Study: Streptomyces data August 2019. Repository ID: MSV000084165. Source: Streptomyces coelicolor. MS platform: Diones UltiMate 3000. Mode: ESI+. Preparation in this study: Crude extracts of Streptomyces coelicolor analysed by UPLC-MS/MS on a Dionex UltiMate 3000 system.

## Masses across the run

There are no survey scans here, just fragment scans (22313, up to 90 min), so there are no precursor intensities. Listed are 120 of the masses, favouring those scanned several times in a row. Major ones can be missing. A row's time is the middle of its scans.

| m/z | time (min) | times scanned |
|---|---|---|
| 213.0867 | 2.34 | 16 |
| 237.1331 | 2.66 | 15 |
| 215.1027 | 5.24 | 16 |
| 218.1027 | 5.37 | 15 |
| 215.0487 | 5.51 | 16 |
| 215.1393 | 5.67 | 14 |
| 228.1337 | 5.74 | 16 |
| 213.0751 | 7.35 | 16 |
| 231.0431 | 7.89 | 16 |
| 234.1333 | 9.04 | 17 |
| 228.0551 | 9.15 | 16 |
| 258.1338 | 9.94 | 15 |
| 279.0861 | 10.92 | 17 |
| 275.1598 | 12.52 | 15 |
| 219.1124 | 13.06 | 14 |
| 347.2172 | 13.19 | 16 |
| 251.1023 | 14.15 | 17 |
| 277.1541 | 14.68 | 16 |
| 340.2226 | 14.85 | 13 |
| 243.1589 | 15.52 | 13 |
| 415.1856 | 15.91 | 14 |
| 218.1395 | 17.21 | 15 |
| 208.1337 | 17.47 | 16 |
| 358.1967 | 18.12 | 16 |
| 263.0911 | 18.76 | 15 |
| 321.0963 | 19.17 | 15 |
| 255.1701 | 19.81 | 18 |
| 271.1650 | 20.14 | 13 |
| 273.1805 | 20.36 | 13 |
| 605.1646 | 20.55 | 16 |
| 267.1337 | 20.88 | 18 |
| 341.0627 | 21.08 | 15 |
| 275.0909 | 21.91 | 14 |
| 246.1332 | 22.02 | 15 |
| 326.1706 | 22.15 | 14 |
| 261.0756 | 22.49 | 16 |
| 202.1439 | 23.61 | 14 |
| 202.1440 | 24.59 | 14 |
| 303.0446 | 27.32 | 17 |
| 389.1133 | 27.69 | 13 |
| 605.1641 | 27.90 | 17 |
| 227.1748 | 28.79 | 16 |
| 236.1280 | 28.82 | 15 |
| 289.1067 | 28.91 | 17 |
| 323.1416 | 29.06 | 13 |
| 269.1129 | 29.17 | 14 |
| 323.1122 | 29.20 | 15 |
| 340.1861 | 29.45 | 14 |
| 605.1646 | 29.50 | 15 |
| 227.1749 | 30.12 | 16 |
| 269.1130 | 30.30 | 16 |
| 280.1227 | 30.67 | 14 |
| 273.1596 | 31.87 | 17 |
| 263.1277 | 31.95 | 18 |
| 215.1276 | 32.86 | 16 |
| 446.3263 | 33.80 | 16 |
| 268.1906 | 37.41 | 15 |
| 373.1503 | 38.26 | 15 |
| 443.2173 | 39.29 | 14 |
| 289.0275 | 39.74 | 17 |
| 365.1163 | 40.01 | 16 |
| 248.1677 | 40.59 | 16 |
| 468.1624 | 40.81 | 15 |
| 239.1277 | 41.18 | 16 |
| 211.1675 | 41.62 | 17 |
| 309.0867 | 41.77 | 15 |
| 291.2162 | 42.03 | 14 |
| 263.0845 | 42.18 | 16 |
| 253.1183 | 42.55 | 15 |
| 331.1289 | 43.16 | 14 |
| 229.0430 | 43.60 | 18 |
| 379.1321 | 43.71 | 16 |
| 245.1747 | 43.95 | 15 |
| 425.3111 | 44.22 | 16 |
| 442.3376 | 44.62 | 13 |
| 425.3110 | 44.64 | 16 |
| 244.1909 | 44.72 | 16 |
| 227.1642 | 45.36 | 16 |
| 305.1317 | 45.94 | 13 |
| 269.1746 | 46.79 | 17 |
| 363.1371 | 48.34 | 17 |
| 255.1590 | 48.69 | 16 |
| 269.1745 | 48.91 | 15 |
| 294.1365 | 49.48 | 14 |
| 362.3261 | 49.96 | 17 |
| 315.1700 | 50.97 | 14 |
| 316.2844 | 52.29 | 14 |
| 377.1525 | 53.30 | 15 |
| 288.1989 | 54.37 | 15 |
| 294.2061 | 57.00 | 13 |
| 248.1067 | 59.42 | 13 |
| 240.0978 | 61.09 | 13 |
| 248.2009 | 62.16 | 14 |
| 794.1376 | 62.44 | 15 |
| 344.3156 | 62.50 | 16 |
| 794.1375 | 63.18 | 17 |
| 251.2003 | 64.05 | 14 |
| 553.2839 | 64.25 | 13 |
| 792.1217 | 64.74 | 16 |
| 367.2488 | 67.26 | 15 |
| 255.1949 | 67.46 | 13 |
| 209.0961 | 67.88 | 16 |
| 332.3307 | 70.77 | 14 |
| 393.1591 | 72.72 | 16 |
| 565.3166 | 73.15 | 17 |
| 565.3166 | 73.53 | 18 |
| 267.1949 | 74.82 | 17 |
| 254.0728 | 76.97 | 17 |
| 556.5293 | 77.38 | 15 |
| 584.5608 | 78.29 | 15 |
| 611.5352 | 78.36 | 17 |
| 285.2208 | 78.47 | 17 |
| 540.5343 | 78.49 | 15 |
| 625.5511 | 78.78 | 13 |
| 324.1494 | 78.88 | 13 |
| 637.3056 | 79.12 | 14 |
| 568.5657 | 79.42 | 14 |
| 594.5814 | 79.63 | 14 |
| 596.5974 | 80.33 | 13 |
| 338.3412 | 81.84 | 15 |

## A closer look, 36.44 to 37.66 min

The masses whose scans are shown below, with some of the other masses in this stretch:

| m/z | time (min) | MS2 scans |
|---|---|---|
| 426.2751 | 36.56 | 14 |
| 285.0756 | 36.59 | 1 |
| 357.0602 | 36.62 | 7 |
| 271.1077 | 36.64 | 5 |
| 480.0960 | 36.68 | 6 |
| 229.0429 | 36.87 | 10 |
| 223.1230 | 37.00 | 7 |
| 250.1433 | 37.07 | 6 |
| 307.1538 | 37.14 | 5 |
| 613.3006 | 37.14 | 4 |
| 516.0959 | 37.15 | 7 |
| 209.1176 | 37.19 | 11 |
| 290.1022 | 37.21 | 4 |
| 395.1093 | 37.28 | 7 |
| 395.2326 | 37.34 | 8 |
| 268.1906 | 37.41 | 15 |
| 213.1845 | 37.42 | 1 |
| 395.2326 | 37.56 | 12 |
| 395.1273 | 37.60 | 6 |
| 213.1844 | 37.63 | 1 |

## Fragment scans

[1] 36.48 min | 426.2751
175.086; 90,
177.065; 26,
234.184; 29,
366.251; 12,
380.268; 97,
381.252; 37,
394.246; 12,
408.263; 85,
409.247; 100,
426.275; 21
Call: The ion is C25H36N3O3+.
Fragment ions: 426.275 precursor | 409.247 C25H33N2O3+ | 408.263 C25H34N3O2+ | 394.246 C24H32N3O2+ | 381.252 C24H33N2O2+ | 380.268 C24H34N3O+ | 366.251 C23H32N3O+ | 234.184 C15H24NO+ | 177.065 C9H9N2O2+ | 175.086 C10H11N2O+

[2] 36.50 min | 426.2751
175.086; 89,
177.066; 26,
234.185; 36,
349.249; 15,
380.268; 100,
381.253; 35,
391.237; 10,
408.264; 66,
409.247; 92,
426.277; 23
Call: The ion is C25H36N3O3+.
Fragment ions: 426.277 precursor | 409.247 C25H33N2O3+ | 408.264 C25H34N3O2+ | 391.237 C25H31N2O2+ | 381.253 C24H33N2O2+ | 380.268 C24H34N3O+ | 234.185 C15H24NO+ | 177.066 C9H9N2O2+ | 175.086 C10H11N2O+

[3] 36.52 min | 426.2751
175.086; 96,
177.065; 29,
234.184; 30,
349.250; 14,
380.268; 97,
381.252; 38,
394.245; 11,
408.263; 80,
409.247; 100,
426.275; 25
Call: The ion is C25H36N3O3+.
Fragment ions: 426.275 precursor | 409.247 C25H33N2O3+ | 408.263 C25H34N3O2+ | 394.245 C24H32N3O2+ | 381.252 C24H33N2O2+ | 380.268 C24H34N3O+ | 234.184 C15H24NO+ | 177.065 C9H9N2O2+ | 175.086 C10H11N2O+

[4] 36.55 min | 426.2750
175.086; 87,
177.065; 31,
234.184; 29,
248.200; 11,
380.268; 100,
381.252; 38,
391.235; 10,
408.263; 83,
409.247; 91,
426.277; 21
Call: The ion is C25H36N3O3+.
Fragment ions: 426.277 precursor | 409.247 C25H33N2O3+ | 408.263 C25H34N3O2+ | 391.235 C25H31N2O2+ | 381.252 C24H33N2O2+ | 380.268 C24H34N3O+ | 248.200 C16H26NO+ | 234.184 C15H24NO+ | 177.065 C9H9N2O2+ | 175.086 C10H11N2O+

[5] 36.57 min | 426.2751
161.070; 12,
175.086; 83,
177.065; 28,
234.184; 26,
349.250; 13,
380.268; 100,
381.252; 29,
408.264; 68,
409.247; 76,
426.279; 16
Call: The ion is C25H36N3O3+.
Fragment ions: 409.247 C25H33N2O3+ | 408.264 C25H34N3O2+ | 381.252 C24H33N2O2+ | 380.268 C24H34N3O+ | 234.184 C15H24NO+ | 177.065 C9H9N2O2+ | 175.086 C10H11N2O+ | 161.070 C9H9N2O+

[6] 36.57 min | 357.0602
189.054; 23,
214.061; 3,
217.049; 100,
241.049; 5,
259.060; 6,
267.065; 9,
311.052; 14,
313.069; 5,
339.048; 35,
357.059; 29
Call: The ion is C18H13O8+.
Fragment ions: 357.059 precursor | 339.048 C18H11O7+ | 313.069 C17H13O6+ | 311.052 C17H11O6+ | 267.065 C16H11O4+ | 259.060 C14H11O5+ | 241.049 C14H9O4+ | 217.049 C12H9O4+ | 189.054 C11H9O3+

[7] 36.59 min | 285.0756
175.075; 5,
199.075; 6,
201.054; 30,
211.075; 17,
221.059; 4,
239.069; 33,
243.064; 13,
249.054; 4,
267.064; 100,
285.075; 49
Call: 2-(4,5-dihydroxy-2-methylnaphthalen-1-yl)-6-hydroxypyran-4-one, C16H12O5, [M+H]+, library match (level 2). SMILES c1(C)cc(O)c2c(O)cccc2c1-c1cc(=O)cc(O)o1 The isomer Dehydromutactin (Cc1cc(O)c2c(O)cccc2c1-c1cc(O)cc(=O)o1) fits about as well.
Fragment ions: 285.075 precursor | 267.064 C16H11O4+ | 249.054 C16H9O3+ | 243.064 C14H11O4+ | 239.069 C15H11O3+ | 221.059 C15H9O2+ | 211.075 C14H11O2+ | 201.054 C12H9O3+ | 199.075 C13H11O2+

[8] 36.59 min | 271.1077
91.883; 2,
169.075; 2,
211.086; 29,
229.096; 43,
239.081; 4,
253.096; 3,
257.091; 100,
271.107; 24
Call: Ion C15H15N2O3+, likely [M+H]+ of C15H14N2O3; structure open.
Structure candidates for C15H14N2O3 [M+H]+, most likely first: 0.14 Sphecoline C, COC(=O)c1cc2c([nH]c3ccccc32)c(C(C)O)n1 | 0.04 COC(=O)c1cc2c([nH]c3ccccc32)c(CCO)n1 (in silico) | 0.82 not listed
Fragment ions: 271.107 precursor | 257.091 C14H13N2O3+ | 239.081 C14H11N2O2+ | 229.096 C13H13N2O2+ | 211.086 C13H11N2O+

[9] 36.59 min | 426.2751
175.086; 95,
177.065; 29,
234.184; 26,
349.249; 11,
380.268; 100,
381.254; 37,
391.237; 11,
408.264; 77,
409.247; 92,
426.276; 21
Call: The ion is C25H36N3O3+.
Fragment ions: 426.276 precursor | 409.247 C25H33N2O3+ | 408.264 C25H34N3O2+ | 391.237 C25H31N2O2+ | 381.254 C24H33N2O2+ | 380.268 C24H34N3O+ | 234.184 C15H24NO+ | 177.065 C9H9N2O2+ | 175.086 C10H11N2O+

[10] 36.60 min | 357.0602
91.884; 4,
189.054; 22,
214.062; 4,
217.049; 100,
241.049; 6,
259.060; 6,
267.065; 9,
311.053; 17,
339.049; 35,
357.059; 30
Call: The ion is C18H13O8+.
Fragment ions: 357.059 precursor | 339.049 C18H11O7+ | 311.053 C17H11O6+ | 267.065 C16H11O4+ | 259.060 C14H11O5+ | 241.049 C14H9O4+ | 217.049 C12H9O4+ | 189.054 C11H9O3+

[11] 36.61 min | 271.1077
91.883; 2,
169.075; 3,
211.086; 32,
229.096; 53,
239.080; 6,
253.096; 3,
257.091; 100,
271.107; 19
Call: Ion C15H15N2O3+, likely [M+H]+ of C15H14N2O3; structure open.
Structure candidates for C15H14N2O3 [M+H]+, most likely first: 0.14 Sphecoline C, COC(=O)c1cc2c([nH]c3ccccc32)c(C(C)O)n1 | 0.04 COC(=O)c1cc2c([nH]c3ccccc32)c(CCO)n1 (in silico) | 0.82 not listed
Fragment ions: 271.107 precursor | 257.091 C14H13N2O3+ | 239.080 C14H11N2O2+ | 229.096 C13H13N2O2+ | 211.086 C13H11N2O+

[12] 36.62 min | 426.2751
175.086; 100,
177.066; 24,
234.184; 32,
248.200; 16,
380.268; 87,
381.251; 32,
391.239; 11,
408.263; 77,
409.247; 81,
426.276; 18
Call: The ion is C25H36N3O3+.
Fragment ions: 426.276 precursor | 409.247 C25H33N2O3+ | 408.263 C25H34N3O2+ | 391.239 C25H31N2O2+ | 381.251 C24H33N2O2+ | 380.268 C24H34N3O+ | 248.200 C16H26NO+ | 234.184 C15H24NO+ | 177.066 C9H9N2O2+ | 175.086 C10H11N2O+

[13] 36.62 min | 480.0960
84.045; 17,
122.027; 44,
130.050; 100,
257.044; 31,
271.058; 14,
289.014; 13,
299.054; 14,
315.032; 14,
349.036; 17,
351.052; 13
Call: Ion C21H22NO10S+, likely [M+H]+ of C21H21NO10S; structure open.
Fragment ions: 351.052 C16H15O7S+ | 349.036 C16H13O7S+ | 299.054 C16H11O6+ | 289.014 C14H9O5S+ | 257.044 C14H9O5+ | 130.050 C5H8NO3+ | 122.027 C3H8NO2S+ | 84.045 C4H6NO+

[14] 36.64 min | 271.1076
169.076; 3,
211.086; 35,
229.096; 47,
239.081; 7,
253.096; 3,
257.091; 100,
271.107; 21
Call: Ion C15H15N2O3+, likely [M+H]+ of C15H14N2O3; structure open.
Structure candidates for C15H14N2O3 [M+H]+, most likely first: 0.14 Sphecoline C, COC(=O)c1cc2c([nH]c3ccccc32)c(C(C)O)n1 | 0.04 COC(=O)c1cc2c([nH]c3ccccc32)c(CCO)n1 (in silico) | 0.82 not listed
Fragment ions: 271.107 precursor | 257.091 C14H13N2O3+ | 239.081 C14H11N2O2+ | 229.096 C13H13N2O2+ | 211.086 C13H11N2O+

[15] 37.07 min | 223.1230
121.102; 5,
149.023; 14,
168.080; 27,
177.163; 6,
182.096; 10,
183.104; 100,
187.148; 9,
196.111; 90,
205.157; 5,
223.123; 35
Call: Ion C15H15N2+, likely [M+H]+ of C15H14N2; structure open.
Structure candidates for C15H14N2 [M+H]+, most likely first: 0.11 N#CCc1c2n(c3ccccc13)CCC1CC21 | 0.89 not listed
Fragment ions: 223.123 precursor | 196.111 C14H14N+ | 183.104 C13H13N+• | 182.096 C13H12N+ | 168.080 C12H10N+

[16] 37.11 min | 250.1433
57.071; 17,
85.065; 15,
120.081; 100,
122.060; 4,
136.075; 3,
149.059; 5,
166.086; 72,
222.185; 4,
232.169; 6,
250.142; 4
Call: The ion is C14H20NO3+. Class: Carboxylic acids and derivatives.
Fragment ions: 250.142 precursor | 166.086 C9H12NO2+ | 149.059 C9H9O2+ | 122.060 C7H8NO+ | 120.081 C8H10N+ | 85.065 C5H9O+ | 57.071 C4H9+

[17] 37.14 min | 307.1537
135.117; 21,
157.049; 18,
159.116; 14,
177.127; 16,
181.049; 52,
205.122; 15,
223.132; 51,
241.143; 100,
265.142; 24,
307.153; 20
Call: The ion is C17H23O5+.
Fragment ions: 307.153 precursor | 265.142 C15H21O4+ | 241.143 C13H21O4+ | 223.132 C13H19O3+ | 205.122 C13H17O2+ | 181.049 C9H9O4+ | 177.127 C12H17O+ | 159.116 C12H15+ | 157.049 C7H9O4+ | 135.117 C10H15+

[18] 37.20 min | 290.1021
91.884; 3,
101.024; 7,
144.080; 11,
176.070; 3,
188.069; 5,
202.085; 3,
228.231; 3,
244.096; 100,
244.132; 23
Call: Ion C15H16NO5+, likely [M+H]+ of C15H15NO5; structure open.
Fragment ions: 244.096 C14H14NO3+ | 188.069 C11H10NO2+ | 144.080 C10H10N+ | 101.024 C4H5O3+

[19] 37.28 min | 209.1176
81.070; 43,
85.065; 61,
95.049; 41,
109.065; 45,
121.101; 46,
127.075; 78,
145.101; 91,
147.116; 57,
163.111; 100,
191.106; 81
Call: Best formula C12H16O3 as [M+H]+; not identified further.
Fragment ions: 191.106 C12H15O2+ | 163.111 C11H15O+ | 147.116 C11H15+ | 145.101 C11H13+ | 127.075 C7H11O2+ | 121.101 C9H13+ | 109.065 C7H9O+ | 95.049 C6H7O+ | 85.065 C5H9O+ | 81.070 C6H9+

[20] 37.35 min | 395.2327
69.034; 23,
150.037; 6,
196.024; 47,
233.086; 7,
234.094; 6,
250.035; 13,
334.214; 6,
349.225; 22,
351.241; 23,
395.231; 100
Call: The ion is C24H31N2O3+. A better scan would help confirm this.

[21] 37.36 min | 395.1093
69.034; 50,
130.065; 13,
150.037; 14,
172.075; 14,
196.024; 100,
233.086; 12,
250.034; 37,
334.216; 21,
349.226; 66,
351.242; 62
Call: Ion C18H23N2O4S2+, likely [M+H]+ of C18H22N2O4S2; structure open. A better scan would help confirm this.
Fragment ions: 250.034 C12H12NOS2+ | 233.086 C13H15NOS+• | 196.024 C9H10NS2+ | 172.075 C11H10NO+ | 150.037 C8H8NS+ | 130.065 C9H8N+ | 69.034 C4H5O+

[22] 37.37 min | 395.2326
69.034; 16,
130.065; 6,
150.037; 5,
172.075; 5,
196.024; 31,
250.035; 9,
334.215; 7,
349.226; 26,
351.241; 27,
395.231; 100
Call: The ion is C24H31N2O3+. A better scan would help confirm this.
Fragment ions: 395.231 precursor | 351.241 C23H31N2O+ | 349.226 C23H29N2O+ | 334.215 C23H28NO+ | 172.075 C11H10NO+ | 130.065 C9H8N+ | 69.034 C4H5O+

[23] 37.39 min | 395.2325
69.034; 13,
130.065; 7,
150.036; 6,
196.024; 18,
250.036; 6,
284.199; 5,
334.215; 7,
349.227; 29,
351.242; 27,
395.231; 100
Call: Ion formula probably C24H31N2O3+.
Fragment ions: 395.231 precursor | 351.242 C23H31N2O+ | 349.227 C23H29N2O+ | 334.215 C23H28NO+ | 284.199 C19H26NO+ | 130.065 C9H8N+ | 69.034 C4H5O+

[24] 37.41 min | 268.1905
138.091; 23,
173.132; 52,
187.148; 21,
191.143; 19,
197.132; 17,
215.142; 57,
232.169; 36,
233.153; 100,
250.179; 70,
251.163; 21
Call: Ion C15H26NO3+, likely [M+H]+ of C15H25NO3; structure open.
Fragment ions: 251.163 C15H23O3+ | 250.179 C15H24NO2+ | 233.153 C15H21O2+ | 232.169 C15H22NO+ | 215.142 C15H19O+ | 197.132 C15H17+ | 191.143 C13H19O+ | 187.148 C14H19+ | 173.132 C13H17+ | 138.091 C8H12NO+

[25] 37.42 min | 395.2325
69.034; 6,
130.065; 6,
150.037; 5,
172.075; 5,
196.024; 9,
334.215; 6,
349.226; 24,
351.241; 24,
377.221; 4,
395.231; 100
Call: Ion formula probably C24H31N2O3+.
Fragment ions: 395.231 precursor | 377.221 C24H29N2O2+ | 351.241 C23H31N2O+ | 349.226 C23H29N2O+ | 334.215 C23H28NO+ | 172.075 C11H10NO+ | 130.065 C9H8N+ | 69.034 C4H5O+

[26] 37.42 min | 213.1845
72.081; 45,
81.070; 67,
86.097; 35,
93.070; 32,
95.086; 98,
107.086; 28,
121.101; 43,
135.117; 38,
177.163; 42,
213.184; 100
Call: Losses from the precursor: 2 H2O to 177.163. Small ions: 95.086 C7H11+, 81.070 C6H9+. Formula: undetermined. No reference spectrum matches.

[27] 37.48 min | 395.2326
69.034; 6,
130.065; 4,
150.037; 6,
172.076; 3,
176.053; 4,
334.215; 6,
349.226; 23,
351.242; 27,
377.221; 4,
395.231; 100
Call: Ion formula probably C24H31N2O3+.
Fragment ions: 395.231 precursor | 377.221 C24H29N2O2+ | 351.242 C23H31N2O+ | 349.226 C23H29N2O+ | 334.215 C23H28NO+ | 172.076 C11H10NO+ | 130.065 C9H8N+ | 69.034 C4H5O+

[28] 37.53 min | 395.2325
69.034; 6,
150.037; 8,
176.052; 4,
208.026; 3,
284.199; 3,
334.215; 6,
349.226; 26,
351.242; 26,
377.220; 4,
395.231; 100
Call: Ion formula probably C24H31N2O3+.
Fragment ions: 395.231 precursor | 377.220 C24H29N2O2+ | 351.242 C23H31N2O+ | 349.226 C23H29N2O+ | 334.215 C23H28NO+ | 284.199 C19H26NO+ | 69.034 C4H5O+

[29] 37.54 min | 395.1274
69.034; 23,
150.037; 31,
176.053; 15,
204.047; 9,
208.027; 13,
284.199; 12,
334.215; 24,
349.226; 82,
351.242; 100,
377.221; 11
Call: Small ions: 69.034 C4H5O+. Formula: undetermined. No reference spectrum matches.

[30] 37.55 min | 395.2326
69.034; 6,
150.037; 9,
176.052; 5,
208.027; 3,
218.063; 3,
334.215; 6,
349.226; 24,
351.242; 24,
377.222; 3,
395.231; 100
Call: Ion formula probably C24H31N2O3+.
Fragment ions: 395.231 precursor | 377.222 C24H29N2O2+ | 351.242 C23H31N2O+ | 349.226 C23H29N2O+ | 334.215 C23H28NO+ | 69.034 C4H5O+

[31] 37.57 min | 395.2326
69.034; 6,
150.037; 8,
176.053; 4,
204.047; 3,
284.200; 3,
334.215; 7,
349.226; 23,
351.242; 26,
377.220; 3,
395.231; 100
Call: Ion formula probably C24H31N2O3+.
Fragment ions: 395.231 precursor | 377.220 C24H29N2O2+ | 351.242 C23H31N2O+ | 349.226 C23H29N2O+ | 334.215 C23H28NO+ | 284.200 C19H26NO+ | 69.034 C4H5O+

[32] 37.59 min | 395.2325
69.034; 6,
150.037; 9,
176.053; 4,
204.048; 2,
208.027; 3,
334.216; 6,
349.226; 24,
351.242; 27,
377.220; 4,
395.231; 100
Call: Ion formula probably C24H31N2O3+.
Fragment ions: 395.231 precursor | 377.220 C24H29N2O2+ | 351.242 C23H31N2O+ | 349.226 C23H29N2O+ | 334.216 C23H28NO+ | 69.034 C4H5O+

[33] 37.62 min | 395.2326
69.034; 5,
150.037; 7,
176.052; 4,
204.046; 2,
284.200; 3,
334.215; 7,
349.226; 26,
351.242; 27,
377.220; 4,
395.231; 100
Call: Ion formula probably C24H31N2O3+.
Fragment ions: 395.231 precursor | 377.220 C24H29N2O2+ | 351.242 C23H31N2O+ | 349.226 C23H29N2O+ | 334.215 C23H28NO+ | 284.200 C19H26NO+ | 69.034 C4H5O+

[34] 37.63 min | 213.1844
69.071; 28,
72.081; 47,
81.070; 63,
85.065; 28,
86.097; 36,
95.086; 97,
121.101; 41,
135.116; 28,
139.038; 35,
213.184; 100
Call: Small ions: 95.086 C7H11+, 85.065 C5H9O+, 81.070 C6H9+, 69.071 C5H9+. Formula: undetermined. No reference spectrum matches.

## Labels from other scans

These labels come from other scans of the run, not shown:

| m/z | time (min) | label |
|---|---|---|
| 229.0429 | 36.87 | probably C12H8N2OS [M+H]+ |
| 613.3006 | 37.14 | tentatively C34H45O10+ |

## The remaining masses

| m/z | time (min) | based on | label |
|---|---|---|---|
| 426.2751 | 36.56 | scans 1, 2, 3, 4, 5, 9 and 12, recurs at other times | C25H36N3O3+ (perhaps background, or a peak's tail) |
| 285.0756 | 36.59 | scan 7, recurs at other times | putatively 2-(4,5-dihydroxy-2-methylnaphthalen-1-yl)-6-hydroxypyran-4-one or an isomer, C16H12O5 [M+H]+ (perhaps background, or a peak's tail) |
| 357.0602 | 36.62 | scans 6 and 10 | C18H13O8+ |
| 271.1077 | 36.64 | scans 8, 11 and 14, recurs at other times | probably C15H14N2O3 [M+H]+ (perhaps background, or a peak's tail) |
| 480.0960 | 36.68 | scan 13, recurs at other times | probably C21H21NO10S [M+H]+ (perhaps background, or a peak's tail) |
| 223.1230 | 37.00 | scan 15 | probably C15H14N2 [M+H]+ |
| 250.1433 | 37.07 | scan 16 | C14H20NO3+ |
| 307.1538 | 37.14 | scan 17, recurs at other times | C17H23O5+ (perhaps background, or a peak's tail) |
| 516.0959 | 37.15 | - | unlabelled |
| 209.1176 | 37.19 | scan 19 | probably C12H16O3 [M+H]+ |
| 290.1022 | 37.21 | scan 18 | probably C15H15NO5 [M+H]+ |
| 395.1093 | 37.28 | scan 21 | probably C18H22N2O4S2 [M+H]+ |
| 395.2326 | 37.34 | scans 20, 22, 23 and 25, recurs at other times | probably C24H31N2O3+ (perhaps background, or a peak's tail) |
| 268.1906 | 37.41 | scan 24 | probably C15H25NO3 [M+H]+ |
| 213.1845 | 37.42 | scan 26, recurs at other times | unlabelled (perhaps background, or a peak's tail) |
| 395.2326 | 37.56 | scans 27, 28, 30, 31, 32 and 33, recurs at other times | tentatively C24H31N2O3+ (perhaps background, or a peak's tail) |
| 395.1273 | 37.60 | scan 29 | unlabelled |
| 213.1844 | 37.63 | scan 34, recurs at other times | unlabelled (perhaps background, or a peak's tail) |